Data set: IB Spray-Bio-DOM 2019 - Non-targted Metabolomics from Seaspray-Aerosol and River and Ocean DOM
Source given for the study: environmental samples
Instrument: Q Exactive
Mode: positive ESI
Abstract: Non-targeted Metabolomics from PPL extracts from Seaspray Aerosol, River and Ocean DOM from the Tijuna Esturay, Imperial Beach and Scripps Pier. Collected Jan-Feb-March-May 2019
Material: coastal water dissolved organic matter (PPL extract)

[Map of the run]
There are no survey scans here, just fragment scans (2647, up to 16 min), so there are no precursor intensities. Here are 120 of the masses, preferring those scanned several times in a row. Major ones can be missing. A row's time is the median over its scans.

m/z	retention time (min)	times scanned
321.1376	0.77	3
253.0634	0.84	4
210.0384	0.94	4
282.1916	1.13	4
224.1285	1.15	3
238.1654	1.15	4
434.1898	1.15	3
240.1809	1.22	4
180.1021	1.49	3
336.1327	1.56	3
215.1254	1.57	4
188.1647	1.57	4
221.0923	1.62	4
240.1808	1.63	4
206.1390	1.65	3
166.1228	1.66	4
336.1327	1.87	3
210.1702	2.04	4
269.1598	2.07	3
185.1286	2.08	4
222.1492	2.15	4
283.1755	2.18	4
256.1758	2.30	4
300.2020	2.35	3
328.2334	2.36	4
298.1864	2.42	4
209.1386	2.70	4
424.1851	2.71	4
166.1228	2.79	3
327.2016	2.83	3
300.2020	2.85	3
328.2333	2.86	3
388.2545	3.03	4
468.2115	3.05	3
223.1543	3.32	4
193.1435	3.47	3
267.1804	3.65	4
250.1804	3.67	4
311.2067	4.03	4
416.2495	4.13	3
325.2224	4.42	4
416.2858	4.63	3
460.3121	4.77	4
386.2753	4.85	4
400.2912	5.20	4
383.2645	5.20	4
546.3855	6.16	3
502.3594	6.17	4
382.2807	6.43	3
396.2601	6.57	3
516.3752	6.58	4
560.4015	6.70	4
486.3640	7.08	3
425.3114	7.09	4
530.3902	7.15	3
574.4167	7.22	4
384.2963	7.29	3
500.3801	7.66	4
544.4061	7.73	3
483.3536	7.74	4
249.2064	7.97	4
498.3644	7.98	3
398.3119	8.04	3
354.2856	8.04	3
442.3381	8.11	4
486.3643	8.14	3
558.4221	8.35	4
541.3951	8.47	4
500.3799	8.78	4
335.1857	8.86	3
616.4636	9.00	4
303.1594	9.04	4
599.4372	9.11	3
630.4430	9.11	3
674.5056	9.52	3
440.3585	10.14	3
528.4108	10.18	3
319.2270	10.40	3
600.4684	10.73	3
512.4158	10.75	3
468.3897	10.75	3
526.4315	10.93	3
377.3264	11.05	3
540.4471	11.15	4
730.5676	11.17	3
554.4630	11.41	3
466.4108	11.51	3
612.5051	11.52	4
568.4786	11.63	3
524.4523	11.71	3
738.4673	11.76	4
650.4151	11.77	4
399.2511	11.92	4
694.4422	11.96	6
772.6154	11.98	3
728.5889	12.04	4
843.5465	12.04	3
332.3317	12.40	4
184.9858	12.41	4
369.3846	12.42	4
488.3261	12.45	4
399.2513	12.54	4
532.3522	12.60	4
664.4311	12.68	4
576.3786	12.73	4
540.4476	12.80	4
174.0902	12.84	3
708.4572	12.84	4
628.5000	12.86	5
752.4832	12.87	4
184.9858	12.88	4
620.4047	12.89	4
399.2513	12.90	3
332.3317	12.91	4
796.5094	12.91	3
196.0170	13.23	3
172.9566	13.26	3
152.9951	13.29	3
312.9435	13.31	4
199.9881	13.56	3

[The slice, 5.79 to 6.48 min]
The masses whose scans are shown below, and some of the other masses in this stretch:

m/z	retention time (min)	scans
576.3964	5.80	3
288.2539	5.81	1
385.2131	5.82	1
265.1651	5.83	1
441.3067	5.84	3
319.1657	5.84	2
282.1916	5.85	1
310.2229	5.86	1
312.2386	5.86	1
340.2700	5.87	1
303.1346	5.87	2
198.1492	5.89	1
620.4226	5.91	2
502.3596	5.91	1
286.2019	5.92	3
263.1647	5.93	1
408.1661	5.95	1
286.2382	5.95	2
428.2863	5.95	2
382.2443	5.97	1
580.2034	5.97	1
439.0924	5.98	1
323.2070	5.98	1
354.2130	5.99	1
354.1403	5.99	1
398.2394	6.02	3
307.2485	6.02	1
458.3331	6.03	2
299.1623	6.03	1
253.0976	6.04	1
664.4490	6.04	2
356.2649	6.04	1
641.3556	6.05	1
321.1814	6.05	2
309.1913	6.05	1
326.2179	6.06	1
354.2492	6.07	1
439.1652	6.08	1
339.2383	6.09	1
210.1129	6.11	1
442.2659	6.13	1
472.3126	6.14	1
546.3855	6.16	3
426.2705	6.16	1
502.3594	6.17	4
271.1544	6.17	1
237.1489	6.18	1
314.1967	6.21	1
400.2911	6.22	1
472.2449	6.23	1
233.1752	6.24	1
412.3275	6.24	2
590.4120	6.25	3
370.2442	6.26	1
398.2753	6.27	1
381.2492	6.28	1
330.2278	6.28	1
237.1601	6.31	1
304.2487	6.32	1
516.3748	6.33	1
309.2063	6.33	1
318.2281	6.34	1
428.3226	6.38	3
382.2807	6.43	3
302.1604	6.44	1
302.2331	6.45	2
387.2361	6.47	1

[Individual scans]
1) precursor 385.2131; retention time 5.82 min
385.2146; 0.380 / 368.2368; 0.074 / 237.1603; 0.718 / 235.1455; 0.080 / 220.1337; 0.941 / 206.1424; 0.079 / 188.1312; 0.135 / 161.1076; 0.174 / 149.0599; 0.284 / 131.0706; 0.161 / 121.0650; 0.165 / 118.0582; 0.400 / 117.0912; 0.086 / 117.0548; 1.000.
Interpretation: Tentative composition C22H29N2O4+. A better scan would help confirm this.
Peaks:
385.2146 C22H29N2O4+ precursor
237.1603 C13H21N2O2+
220.1337 C13H18NO2+
188.1312 C12H16N2+•
161.1076 C10H13N2+
149.0599 C9H9O2+
131.0706 C6H11O3+
121.0650 C8H9O+
117.0912 C6H13O2+
117.0548 C5H9O3+

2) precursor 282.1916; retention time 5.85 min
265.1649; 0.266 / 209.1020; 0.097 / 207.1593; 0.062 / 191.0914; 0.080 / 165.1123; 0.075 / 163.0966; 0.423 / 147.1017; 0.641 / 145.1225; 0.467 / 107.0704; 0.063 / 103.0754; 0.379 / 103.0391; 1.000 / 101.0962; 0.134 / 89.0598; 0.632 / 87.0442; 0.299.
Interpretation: [M+NH4]+ of C12H24O6; best candidate, uncertain: 2-[2-[2-(2-butoxyethoxy)ethoxy]ethoxy]acetic acid, CCCCOCCOCCOCCOCC(=O)O. Class: Carboxylic acids and derivatives.
Candidates for C12H24O6 [M+NH4]+, with the chance of each:
2-[2-[2-(2-butoxyethoxy)ethoxy]ethoxy]acetic acid, CCCCOCCOCCOCCOCC(=O)O (0.52)
other (0.48)
Peaks:
265.1649 C12H25O6+ loss of NH3
209.1020 C8H17O6+ loss of C4H11N
207.1593 C10H23O4+ loss of C2H5NO2
165.1123 C7H17O4+
163.0966 C7H15O4+
147.1017 C7H15O3+
145.1225 C8H17O2+
107.0704 C4H11O3+
103.0754 C5H11O2+
103.0391 C4H7O3+
101.0962 C6H13O+
89.0598 C4H9O2+
87.0442 C4H7O2+

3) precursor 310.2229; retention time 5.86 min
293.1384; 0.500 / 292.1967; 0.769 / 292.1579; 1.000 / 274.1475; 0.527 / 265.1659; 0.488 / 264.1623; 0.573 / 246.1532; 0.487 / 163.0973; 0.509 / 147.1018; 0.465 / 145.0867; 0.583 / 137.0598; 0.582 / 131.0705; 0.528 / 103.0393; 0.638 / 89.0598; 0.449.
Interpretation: Composition C14H32NO6+; not identified further.
Peaks:
163.0973 C7H15O4+
147.1018 C7H15O3+
145.0867 C7H13O3+
137.0598 C8H9O2+
131.0705 C6H11O3+
103.0393 C4H7O3+
89.0598 C4H9O2+

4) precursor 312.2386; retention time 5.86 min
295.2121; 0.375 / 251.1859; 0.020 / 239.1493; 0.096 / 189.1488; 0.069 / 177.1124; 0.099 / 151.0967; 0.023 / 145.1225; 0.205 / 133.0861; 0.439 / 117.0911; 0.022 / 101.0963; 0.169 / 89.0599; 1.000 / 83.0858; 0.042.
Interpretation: [M+NH4]+ of C14H30O6, probably 2-[2-[2-[2-(2-butoxyethoxy)ethoxy]ethoxy]ethoxy]ethanol, CCCCOCCOCCOCCOCCOCCO. Class: Organooxygen compounds.
Candidates for C14H30O6 [M+NH4]+, with the chance of each:
2-[2-[2-[2-(2-butoxyethoxy)ethoxy]ethoxy]ethoxy]ethanol, CCCCOCCOCCOCCOCCOCCO (0.73)
other (0.27)
Peaks:
295.2121 C14H31O6+ loss of NH3
239.1493 C10H23O6+ from *OCCOCCOCCOCCOCCO
145.1225 C8H17O2+ from *CCOCCOCCCC
101.0963 C6H13O+ from *CCOCCCC
89.0599 C4H9O2+ from *CCOCCO
83.0858 C6H11+

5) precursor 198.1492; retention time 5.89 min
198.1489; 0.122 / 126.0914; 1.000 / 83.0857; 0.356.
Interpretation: Composition C11H20NO2+; not identified further.
Peaks:
198.1489 C11H20NO2+ precursor
126.0914 C7H12NO+ loss of C4H8O
83.0857 C6H11+

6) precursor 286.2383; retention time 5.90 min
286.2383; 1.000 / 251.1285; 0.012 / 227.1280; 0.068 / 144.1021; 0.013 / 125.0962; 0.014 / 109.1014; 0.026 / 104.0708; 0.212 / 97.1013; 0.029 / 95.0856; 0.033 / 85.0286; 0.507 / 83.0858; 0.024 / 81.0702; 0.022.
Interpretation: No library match. Ranked ion formulas (unconfirmed): C16H32NO3+, score 0.88. Top candidate: [M+H]+ of C16H31NO3. If C16H32NO3+: assigned product ions: 109.1014 C8H13+, 104.0708 C4H10NO2+, 97.1013 C7H13+, 95.0856 C7H11+, 85.0286 C4H5O2+, 83.0858 C6H11+, 81.0702 C6H9+.

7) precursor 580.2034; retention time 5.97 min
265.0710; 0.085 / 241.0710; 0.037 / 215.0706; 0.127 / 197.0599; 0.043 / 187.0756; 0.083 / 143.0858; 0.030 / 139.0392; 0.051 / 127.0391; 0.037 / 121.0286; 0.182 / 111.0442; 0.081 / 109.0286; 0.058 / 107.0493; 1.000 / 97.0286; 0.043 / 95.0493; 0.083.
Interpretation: C27H34NO13+; most likely C27H30O13 as [M+NH4]+. No structure assigned. Class: Organooxygen compounds.
Peaks:
265.0710 C13H13O6+
215.0706 C13H11O3+
197.0599 C13H9O2+
187.0756 C12H11O2+
139.0392 C7H7O3+
121.0286 C7H5O2+
111.0442 C6H7O2+
109.0286 C6H5O2+
107.0493 C7H7O+
97.0286 C5H5O2+
95.0493 C6H7O+

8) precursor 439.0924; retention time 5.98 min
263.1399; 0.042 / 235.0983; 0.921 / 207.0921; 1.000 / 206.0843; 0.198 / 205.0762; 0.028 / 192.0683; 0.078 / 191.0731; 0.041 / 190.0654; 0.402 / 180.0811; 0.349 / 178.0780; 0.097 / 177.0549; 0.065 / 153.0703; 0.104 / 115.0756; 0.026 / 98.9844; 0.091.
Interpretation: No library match. Ranked ion formulas (unconfirmed): C17H19N4O8S+, score 0.66. Top candidate: [M+H]+ of C17H18N4O8S. If C17H19N4O8S+: assigned product ions: 263.1399 C14H19N2O3+, 235.0983 C14H11N4+, 177.0549 C10H9O3+.

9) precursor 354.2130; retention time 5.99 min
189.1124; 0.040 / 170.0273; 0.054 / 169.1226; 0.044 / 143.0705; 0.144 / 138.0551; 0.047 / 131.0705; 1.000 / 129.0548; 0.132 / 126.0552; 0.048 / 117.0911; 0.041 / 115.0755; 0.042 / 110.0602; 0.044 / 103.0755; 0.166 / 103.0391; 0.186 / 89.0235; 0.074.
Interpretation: C15H32NO8+; most likely C15H28O8 as [M+NH4]+. No structure assigned. A better scan would help confirm this.
Peaks:
169.1226 C10H17O2+
143.0705 C7H11O3+
131.0705 C6H11O3+
129.0548 C6H9O3+
117.0911 C6H13O2+
115.0755 C6H11O2+
103.0755 C5H11O2+
103.0391 C4H7O3+
89.0235 C3H5O3+

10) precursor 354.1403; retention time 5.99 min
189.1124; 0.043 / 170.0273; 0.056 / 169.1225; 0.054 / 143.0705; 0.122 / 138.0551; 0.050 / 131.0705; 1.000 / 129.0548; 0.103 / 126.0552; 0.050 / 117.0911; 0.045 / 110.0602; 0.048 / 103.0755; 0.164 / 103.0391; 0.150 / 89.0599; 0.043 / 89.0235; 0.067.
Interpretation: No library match. Ranked ion formulas (unconfirmed): C13H24NO10+, score 0.80. If C13H24NO10+: assigned ions: 189.1124 C9H17O4+, 169.1225 C10H17O2+, 143.0705 C7H11O3+, 131.0705 C6H11O3+, 129.0548 C6H9O3+, 117.0911 C6H13O2+, 103.0755 C5H11O2+, 103.0391 C4H7O3+, 89.0599 C4H9O2+, 89.0235 C3H5O3+.

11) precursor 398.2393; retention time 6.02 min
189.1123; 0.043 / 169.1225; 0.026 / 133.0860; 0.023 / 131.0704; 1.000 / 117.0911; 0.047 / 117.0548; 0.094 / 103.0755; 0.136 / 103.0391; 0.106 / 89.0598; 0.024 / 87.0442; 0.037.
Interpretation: C17H36NO9+; most likely C17H32O9 as [M+NH4]+. No structure assigned. Class: Carboxylic acids and derivatives.
Peaks:
189.1123 C9H17O4+
131.0704 C6H11O3+
117.0911 C6H13O2+
117.0548 C5H9O3+
103.0755 C5H11O2+
103.0391 C4H7O3+

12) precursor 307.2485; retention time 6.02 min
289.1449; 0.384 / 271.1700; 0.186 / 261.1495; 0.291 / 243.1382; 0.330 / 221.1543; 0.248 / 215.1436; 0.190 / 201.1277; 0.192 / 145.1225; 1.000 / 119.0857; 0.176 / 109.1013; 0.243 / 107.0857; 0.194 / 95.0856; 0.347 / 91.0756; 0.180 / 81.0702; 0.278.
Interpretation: Tentative composition C16H35O5+. A better scan would help confirm this.
Peaks:
145.1225 C8H17O2+
119.0857 C9H11+
109.1013 C8H13+
107.0857 C8H11+
95.0856 C7H11+
91.0756 C4H11O2+
81.0702 C6H9+

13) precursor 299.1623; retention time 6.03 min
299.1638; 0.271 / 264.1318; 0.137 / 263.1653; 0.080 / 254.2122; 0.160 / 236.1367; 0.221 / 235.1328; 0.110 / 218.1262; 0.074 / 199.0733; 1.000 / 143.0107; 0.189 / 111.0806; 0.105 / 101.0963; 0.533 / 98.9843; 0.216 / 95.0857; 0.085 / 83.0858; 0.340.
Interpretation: [M+H]+ of C12H27O6P; best candidate, uncertain: Bis(2-butoxyethyl) hydrogen phosphate, CCCCOCCOP(=O)(O)OCCOCCCC. Class: Organic phosphoric acids and derivatives.
Candidates for C12H27O6P [M+H]+, with the chance of each:
Bis(2-butoxyethyl) hydrogen phosphate, CCCCOCCOP(=O)(O)OCCOCCCC (0.59)
other (0.41)
Peaks:
299.1638 C12H28O6P+ precursor
199.0733 C6H16O5P+
143.0107 C2H8O5P+
111.0806 C7H11O+
101.0963 C6H13O+
98.9843 H4O4P+
95.0857 C7H11+
83.0858 C6H11+

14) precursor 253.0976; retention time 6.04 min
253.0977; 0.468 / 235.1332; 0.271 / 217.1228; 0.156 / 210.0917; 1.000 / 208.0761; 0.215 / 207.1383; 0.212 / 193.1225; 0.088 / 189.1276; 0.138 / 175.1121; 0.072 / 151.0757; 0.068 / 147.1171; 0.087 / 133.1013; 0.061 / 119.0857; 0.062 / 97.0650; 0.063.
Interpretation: C15H13N2O2+; most likely C15H12N2O2 as [M+H]+. No structure assigned.
Candidates for C15H12N2O2 [M+H]+, with the chance of each:
Oxcarbazepine, NC(=O)N1c2ccccc2CC(=O)c2ccccc21 (0.04)
10-hydroxybenzo[d][1]benzazepine-5-carboxamide, NC(=O)N1C=Cc2ccc(O)cc2-c2ccccc21 (0.03)
NC(=O)N1C2=CC3OC3C=C2C=Cc2ccccc21 (0.03)
other (0.90)
Peaks:
253.0977 C15H13N2O2+ precursor
210.0917 C14H12NO+ loss of HNCO
208.0761 C14H10NO+ loss of CH3NO

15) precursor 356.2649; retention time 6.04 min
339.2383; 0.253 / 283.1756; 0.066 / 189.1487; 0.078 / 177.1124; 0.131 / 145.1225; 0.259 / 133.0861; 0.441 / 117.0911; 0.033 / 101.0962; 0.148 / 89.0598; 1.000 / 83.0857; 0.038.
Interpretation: [M+NH4]+ of C16H34O7, probably CCCCOCCOCCOCCOCCOCCOCCO. Class: Organooxygen compounds.
Candidates for C16H34O7 [M+NH4]+, with the chance of each:
CCCCOCCOCCOCCOCCOCCOCCO (0.70)
CC(C)COCCOCCOCCOCCOCCOCCO (0.03)
other (0.27)
Peaks:
339.2383 C16H35O7+ loss of NH3
283.1756 C12H27O7+ from *OCCOCCOCCOCCOCCOCCO
189.1487 C10H21O3+ from *CCOCCOCCOCCCC
177.1124 C8H17O4+ from *CCOCCOCCOCCO
145.1225 C8H17O2+ from *CCOCCOCCCC
101.0962 C6H13O+ from *CCOCCCC
89.0598 C4H9O2+ from *CCOCCO

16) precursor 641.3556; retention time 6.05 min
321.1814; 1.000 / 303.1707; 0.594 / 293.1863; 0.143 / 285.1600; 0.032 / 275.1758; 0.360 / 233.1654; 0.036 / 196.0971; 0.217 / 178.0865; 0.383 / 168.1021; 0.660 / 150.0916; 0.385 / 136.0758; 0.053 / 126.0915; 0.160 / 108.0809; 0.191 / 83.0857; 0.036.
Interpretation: Composition C34H49N4O8+; not identified further. Another ion of the same compound would help confirm this.
Peaks:
321.1814 C17H25N2O4+
303.1707 C17H23N2O3+
293.1863 C16H25N2O3+
275.1758 C16H23N2O2+
196.0971 C10H14NO3+
178.0865 C10H12NO2+
168.1021 C9H14NO2+
150.0916 C9H12NO+
136.0758 C8H10NO+
126.0915 C7H12NO+
108.0809 C7H10N+

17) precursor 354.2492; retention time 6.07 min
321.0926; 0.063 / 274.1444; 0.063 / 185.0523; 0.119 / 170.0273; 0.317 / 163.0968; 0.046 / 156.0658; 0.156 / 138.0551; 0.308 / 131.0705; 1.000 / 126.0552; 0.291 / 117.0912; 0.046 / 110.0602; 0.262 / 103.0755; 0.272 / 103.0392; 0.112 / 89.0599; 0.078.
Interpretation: Tentative composition C16H36NO7+.
Peaks:
163.0968 C7H15O4+
156.0658 C7H10NO3+
131.0705 C6H11O3+
117.0912 C6H13O2+
103.0755 C5H11O2+
103.0392 C4H7O3+
89.0599 C4H9O2+

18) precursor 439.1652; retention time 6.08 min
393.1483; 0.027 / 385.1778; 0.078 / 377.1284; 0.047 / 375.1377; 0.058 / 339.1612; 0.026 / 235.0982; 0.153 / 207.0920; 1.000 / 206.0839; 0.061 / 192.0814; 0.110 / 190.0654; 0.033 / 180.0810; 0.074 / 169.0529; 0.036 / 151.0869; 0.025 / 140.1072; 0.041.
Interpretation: Tentatively CC(O)CCc1nc(Cl)c(CO)n1Cc1ccc(-c2ccccc2-c2nn[nH]n2)cc1 or a related isomer (C22H23ClN6O2, [M+H]+).
Candidates for C22H23ClN6O2 [M+H]+, with the chance of each:
CC(O)CCc1nc(Cl)c(CO)n1Cc1ccc(-c2ccccc2-c2nn[nH]n2)cc1 (0.32)
CCCC(O)c1nc(Cl)c(CO)n1Cc1ccc(-c2ccccc2-c2nn[nH]n2)cc1 (0.06)
other (0.62)
Peaks:
385.1778 C22H21N6O+
377.1284 C20H18ClN6+ loss of C2H6O2
235.0982 C14H11N4+
207.0920 C14H11N2+
192.0814 C14H10N+
180.0810 C13H10N+
140.1072 C8H14NO+

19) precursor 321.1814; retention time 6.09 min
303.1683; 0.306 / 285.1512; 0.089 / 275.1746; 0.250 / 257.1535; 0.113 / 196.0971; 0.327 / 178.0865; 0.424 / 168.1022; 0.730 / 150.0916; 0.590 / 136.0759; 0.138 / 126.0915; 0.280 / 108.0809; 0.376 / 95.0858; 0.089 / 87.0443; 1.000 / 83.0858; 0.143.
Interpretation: Tentative composition C17H25N2O4+. A better scan would help confirm this.
Peaks:
196.0971 C10H14NO3+
178.0865 C10H12NO2+
168.1022 C9H14NO2+
150.0916 C9H12NO+
136.0759 C8H10NO+
126.0915 C7H12NO+
108.0809 C7H10N+
95.0858 C7H11+
87.0443 C4H7O2+
83.0858 C6H11+

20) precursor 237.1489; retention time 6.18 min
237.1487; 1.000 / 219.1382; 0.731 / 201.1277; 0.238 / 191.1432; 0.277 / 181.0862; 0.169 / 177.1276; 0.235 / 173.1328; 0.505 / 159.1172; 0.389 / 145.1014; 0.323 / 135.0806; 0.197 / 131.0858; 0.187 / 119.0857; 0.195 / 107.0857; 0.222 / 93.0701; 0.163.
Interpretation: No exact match. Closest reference: Damsin, C=C1C(=O)OC2C1CCC(C)C1CCC(=O)C12C ([M+H]+ 249.1485), shifted by -12.0000 (-C). Likely C14H20O3, observed as [M+H]+. The link is tentative.
Peaks:
237.1487 C14H21O3+ precursor
219.1382 C14H19O2+ loss of H2O
201.1277 C14H17O+ loss of 2 H2O
191.1432 C13H19O+ loss of CH2O2
177.1276 C12H17O+ loss of C2H4O2
173.1328 C13H17+ loss of CH2O2 + H2O
159.1172 C12H15+ loss of C2H6O3
145.1014 C11H13+ loss of C3H8O3
135.0806 C9H11O+
131.0858 C10H11+
119.0857 C9H11+
107.0857 C8H11+
93.0701 C7H9+

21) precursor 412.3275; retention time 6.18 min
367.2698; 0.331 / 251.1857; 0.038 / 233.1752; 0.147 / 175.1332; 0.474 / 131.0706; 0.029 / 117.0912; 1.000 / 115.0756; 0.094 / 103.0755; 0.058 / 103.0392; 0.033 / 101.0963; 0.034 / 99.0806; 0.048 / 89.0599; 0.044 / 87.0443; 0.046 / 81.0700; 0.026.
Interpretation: Tentative composition C20H46NO7+.
Candidates for C20H42O7 [M+NH4]+, with the chance of each:
CCOCC(C)OCC(C)OCC(C)OCC(C)OCC(C)OCC(C)O (0.32)
CCOC(C)COC(C)COC(C)COC(C)COC(C)COC(C)CO (0.15)
other (0.53)
Peaks:
367.2698 C18H39O7+ loss of C2H7N
175.1332 C9H19O3+
117.0912 C6H13O2+
115.0756 C6H11O2+
103.0755 C5H11O2+
99.0806 C6H11O+
89.0599 C4H9O2+
87.0443 C4H7O2+

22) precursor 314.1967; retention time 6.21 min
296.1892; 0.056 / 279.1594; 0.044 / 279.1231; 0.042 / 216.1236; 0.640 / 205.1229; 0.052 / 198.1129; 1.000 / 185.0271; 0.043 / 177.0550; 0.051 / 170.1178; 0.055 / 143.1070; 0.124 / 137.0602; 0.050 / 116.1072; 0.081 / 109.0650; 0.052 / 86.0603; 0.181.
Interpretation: Composition C16H28NO5+; not identified further.
Peaks:
279.1594 C16H23O4+ loss of H2O + NH3
216.1236 C10H18NO4+ loss of C6H10O
205.1229 C13H17O2+
198.1129 C10H16NO3+
170.1178 C9H16NO2+
143.1070 C8H15O2+
137.0602 C8H9O2+
116.1072 C6H14NO+
109.0650 C7H9O+
86.0603 C4H8NO+

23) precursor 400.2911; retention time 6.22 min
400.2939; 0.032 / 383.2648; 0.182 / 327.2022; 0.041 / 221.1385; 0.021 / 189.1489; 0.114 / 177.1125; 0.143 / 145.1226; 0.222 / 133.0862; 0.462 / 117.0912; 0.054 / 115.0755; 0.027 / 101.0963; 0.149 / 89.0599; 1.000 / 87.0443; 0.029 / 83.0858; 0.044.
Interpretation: [M+NH4]+ of C18H38O8, probably CCCCOCCOCCOCCOCCOCCOCCOCCO. Class: Organooxygen compounds.
Candidates for C18H38O8 [M+NH4]+, with the chance of each:
CCCCOCCOCCOCCOCCOCCOCCOCCO (0.72)
other (0.28)
Peaks:
400.2939 C18H42NO8+ precursor
383.2648 C18H39O8+ loss of NH3
327.2022 C14H31O8+ from *OCCOCCOCCOCCOCCOCCOCCO
189.1489 C10H21O3+ from *CCOCCOCCOCCCC
177.1125 C8H17O4+ from *CCOCCOCCOCCO
145.1226 C8H17O2+ from *CCOCCOCCCC
117.0912 C6H13O2+ from *OCCOCCCC
101.0963 C6H13O+ from *CCOCCCC
89.0599 C4H9O2+ from *CCOCCO
83.0858 C6H11+

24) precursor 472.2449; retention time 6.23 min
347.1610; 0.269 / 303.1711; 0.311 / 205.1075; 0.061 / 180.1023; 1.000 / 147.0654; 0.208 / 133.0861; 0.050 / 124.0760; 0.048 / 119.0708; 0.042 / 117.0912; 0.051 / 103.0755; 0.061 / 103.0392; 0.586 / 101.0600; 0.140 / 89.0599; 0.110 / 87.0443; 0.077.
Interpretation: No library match. Ranked ion formulas (unconfirmed): C25H34N3O6+, score 0.56. Top candidate: [M+H]+ of C25H33N3O6. If C25H34N3O6+: fragment formulas: 347.1610 C18H23N2O5+, 303.1711 C17H23N2O3+, 205.1075 C9H17O5+, 180.1023 C10H14NO2+, 147.0654 C6H11O4+, 124.0760 C7H10NO+, 119.0708 C5H11O3+, 117.0912 C6H13O2+, 103.0755 C5H11O2+, 103.0392 C4H7O3+, 101.0600 C5H9O2+, 87.0443 C4H7O2+.

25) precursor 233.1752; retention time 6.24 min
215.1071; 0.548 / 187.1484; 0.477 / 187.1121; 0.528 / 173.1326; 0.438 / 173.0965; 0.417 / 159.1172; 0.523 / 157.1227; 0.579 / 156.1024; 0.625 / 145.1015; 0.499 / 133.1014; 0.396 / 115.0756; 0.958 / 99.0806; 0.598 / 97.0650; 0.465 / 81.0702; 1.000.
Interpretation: Tentative composition C12H25O4+.
Peaks:
157.1227 C9H17O2+ loss of C3H8O2
145.1015 C11H13+
115.0756 C6H11O2+
99.0806 C6H11O+
97.0650 C6H9O+
81.0702 C6H9+

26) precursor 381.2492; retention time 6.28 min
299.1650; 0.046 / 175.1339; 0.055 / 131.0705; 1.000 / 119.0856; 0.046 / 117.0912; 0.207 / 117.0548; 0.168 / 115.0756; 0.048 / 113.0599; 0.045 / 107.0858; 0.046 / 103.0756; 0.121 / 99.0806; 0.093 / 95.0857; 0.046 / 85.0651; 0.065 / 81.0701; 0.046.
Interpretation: Tentative composition C18H37O8+.
Peaks:
175.1339 C9H19O3+
131.0705 C6H11O3+
119.0856 C9H11+
117.0912 C6H13O2+
117.0548 C5H9O3+
115.0756 C6H11O2+
113.0599 C6H9O2+
107.0858 C8H11+
103.0756 C5H11O2+
99.0806 C6H11O+
95.0857 C7H11+
85.0651 C5H9O+
81.0701 C6H9+

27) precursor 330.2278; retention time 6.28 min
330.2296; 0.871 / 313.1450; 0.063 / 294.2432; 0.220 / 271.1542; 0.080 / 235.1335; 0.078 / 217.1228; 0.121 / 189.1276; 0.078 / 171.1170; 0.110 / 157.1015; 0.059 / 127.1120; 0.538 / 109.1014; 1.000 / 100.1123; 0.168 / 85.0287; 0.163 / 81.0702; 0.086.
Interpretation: A weak lead: CAR 10:1;O, C17H31NO5, [M+H]+.
Peaks:
330.2296 C17H32NO5+ precursor
271.1542 C14H23O5+ loss of C3H9N
235.1335 C14H19O3+
217.1228 C14H17O2+
171.1170 C13H15+
157.1015 C12H13+
127.1120 C8H15O+
109.1014 C8H13+
100.1123 C6H14N+
85.0287 C4H5O2+
81.0702 C6H9+

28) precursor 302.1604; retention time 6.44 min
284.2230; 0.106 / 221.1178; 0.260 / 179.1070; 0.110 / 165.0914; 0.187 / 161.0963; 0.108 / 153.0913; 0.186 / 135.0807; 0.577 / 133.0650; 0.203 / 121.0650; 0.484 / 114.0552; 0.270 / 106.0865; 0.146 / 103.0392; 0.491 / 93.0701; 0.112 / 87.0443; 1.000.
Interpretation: Composition C14H24NO6+; not identified further.
Peaks:
221.1178 C13H17O3+
179.1070 C11H15O2+
165.0914 C10H13O2+
161.0963 C11H13O+
153.0913 C9H13O2+
135.0807 C9H11O+
133.0650 C9H9O+
121.0650 C8H9O+
103.0392 C4H7O3+
93.0701 C7H9+
87.0443 C4H7O2+

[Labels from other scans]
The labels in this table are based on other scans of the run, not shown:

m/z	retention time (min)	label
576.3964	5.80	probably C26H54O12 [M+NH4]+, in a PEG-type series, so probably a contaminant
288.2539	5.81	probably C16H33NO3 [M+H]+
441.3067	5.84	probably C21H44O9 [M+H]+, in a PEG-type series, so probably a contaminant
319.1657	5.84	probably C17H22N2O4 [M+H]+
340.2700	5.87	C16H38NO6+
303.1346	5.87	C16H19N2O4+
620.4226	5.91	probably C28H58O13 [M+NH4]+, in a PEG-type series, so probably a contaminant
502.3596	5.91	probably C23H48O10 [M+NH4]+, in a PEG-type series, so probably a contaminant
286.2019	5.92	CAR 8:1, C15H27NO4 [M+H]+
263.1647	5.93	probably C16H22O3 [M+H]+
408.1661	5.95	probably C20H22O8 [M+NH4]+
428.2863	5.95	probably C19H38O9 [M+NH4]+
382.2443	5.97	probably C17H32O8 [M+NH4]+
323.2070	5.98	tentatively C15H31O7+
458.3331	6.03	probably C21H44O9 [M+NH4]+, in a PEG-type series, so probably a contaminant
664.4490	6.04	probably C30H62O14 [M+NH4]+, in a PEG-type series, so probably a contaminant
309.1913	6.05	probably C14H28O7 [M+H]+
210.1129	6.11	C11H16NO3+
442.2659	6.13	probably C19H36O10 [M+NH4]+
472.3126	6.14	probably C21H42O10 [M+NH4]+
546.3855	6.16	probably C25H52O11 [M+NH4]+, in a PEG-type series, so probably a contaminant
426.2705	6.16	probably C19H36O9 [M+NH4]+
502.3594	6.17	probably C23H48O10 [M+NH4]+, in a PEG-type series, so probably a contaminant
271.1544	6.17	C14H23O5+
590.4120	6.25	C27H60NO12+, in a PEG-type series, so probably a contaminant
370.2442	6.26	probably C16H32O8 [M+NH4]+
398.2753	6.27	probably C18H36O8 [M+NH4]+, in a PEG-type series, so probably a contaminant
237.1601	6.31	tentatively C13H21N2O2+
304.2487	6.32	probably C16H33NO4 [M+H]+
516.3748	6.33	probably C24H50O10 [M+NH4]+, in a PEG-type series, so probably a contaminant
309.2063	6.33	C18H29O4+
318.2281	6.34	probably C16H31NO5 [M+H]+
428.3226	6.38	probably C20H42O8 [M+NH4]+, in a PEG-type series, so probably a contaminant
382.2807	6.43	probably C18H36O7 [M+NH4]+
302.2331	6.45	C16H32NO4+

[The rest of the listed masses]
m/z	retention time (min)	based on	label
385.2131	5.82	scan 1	tentatively C22H29N2O4+
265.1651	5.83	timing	probably [M+H]+ of the molecule that gives 282.1916 (C12H24O6), usually a lab contaminant
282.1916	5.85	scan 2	tentatively 2-[2-[2-(2-butoxyethoxy)ethoxy]ethoxy]acetic acid, C12H24O6 [M+NH4]+, usually a lab contaminant
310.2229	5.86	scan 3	C14H32NO6+, in a PEG-type series, so probably a contaminant
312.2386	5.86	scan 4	likely 2-[2-[2-[2-(2-butoxyethoxy)ethoxy]ethoxy]ethoxy]ethanol, C14H30O6 [M+NH4]+, usually a lab contaminant
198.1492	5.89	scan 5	C11H20NO2+
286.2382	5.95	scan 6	not assigned
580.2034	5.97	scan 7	probably C27H30O13 [M+NH4]+
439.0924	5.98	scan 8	not assigned
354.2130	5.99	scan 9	probably C15H28O8 [M+NH4]+
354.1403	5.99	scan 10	not assigned
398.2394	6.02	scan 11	probably C17H32O9 [M+NH4]+
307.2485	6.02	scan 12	tentatively C16H35O5+
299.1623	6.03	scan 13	tentatively Bis(2-butoxyethyl) hydrogen phosphate, C12H27O6P [M+H]+, usually a lab contaminant
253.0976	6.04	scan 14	probably C15H12N2O2 [M+H]+
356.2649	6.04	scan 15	likely CCCCOCCOCCOCCOCCOCCOCCO, C16H34O7 [M+NH4]+, usually a lab contaminant
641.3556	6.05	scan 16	probably C34H49N4O8+
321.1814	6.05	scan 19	tentatively C17H25N2O4+
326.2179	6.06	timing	probably [M+NH4]+ of the molecule that gives 309.1913 (C14H28O7)
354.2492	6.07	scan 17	tentatively C16H36NO7+, in a PEG-type series, so probably a contaminant
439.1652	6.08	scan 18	tentatively CC(O)CCc1nc(Cl)c(CO)n1Cc1ccc(-c2ccccc2-c2nn[nH]n2)cc1 or an isomer, C22H23ClN6O2 [M+H]+
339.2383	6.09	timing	probably [M+H]+ of the molecule that gives 356.2649 (likely CCCCOCCOCCOCCOCCOCCOCCO), usually a lab contaminant
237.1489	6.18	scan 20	probably C14H20O3 [M+H]+
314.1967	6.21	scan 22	C16H28NO5+
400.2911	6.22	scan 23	likely CCCCOCCOCCOCCOCCOCCOCCOCCO, C18H38O8 [M+NH4]+, usually a lab contaminant
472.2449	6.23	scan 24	not assigned
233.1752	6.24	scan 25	tentatively C12H25O4+
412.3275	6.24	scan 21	tentatively C20H46NO7+
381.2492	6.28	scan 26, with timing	probably [M+H]+ of the molecule that gives 398.2753 (C18H36O8), in a PEG-type series, so probably a contaminant
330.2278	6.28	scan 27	tentatively CAR 10:1;O, C17H31NO5 [M+H]+
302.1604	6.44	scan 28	C14H24NO6+
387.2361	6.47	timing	probably [M+Na]+ of the molecule that gives 382.2807 (C18H36O7)

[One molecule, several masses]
- At 5.85 min, 2 masses probably come from one molecule, tentatively 2-[2-[2-(2-butoxyethoxy)ethoxy]ethoxy]acetic acid (C12H24O6), usually a lab contaminant: 282.1916 [M+NH4]+ and 265.1651 [M+H]+.
- At 6.04 min, 2 masses probably come from one molecule, likely CCCCOCCOCCOCCOCCOCCOCCO (C16H34O7), usually a lab contaminant: 356.2649 [M+NH4]+ and 339.2383 [M+H]+.
- At 6.05 min, 2 masses probably come from one molecule, C14H28O7: 309.1913 [M+H]+ and 326.2179 [M+NH4]+.
- At 6.27 min, 2 masses probably come from one molecule, C18H36O8, in a PEG-type series, so probably a contaminant: 398.2753 [M+NH4]+ and 381.2492 [M+H]+.
- At 6.43 min, 2 masses probably come from one molecule, C18H36O7: 382.2807 [M+NH4]+ and 387.2361 [M+Na]+.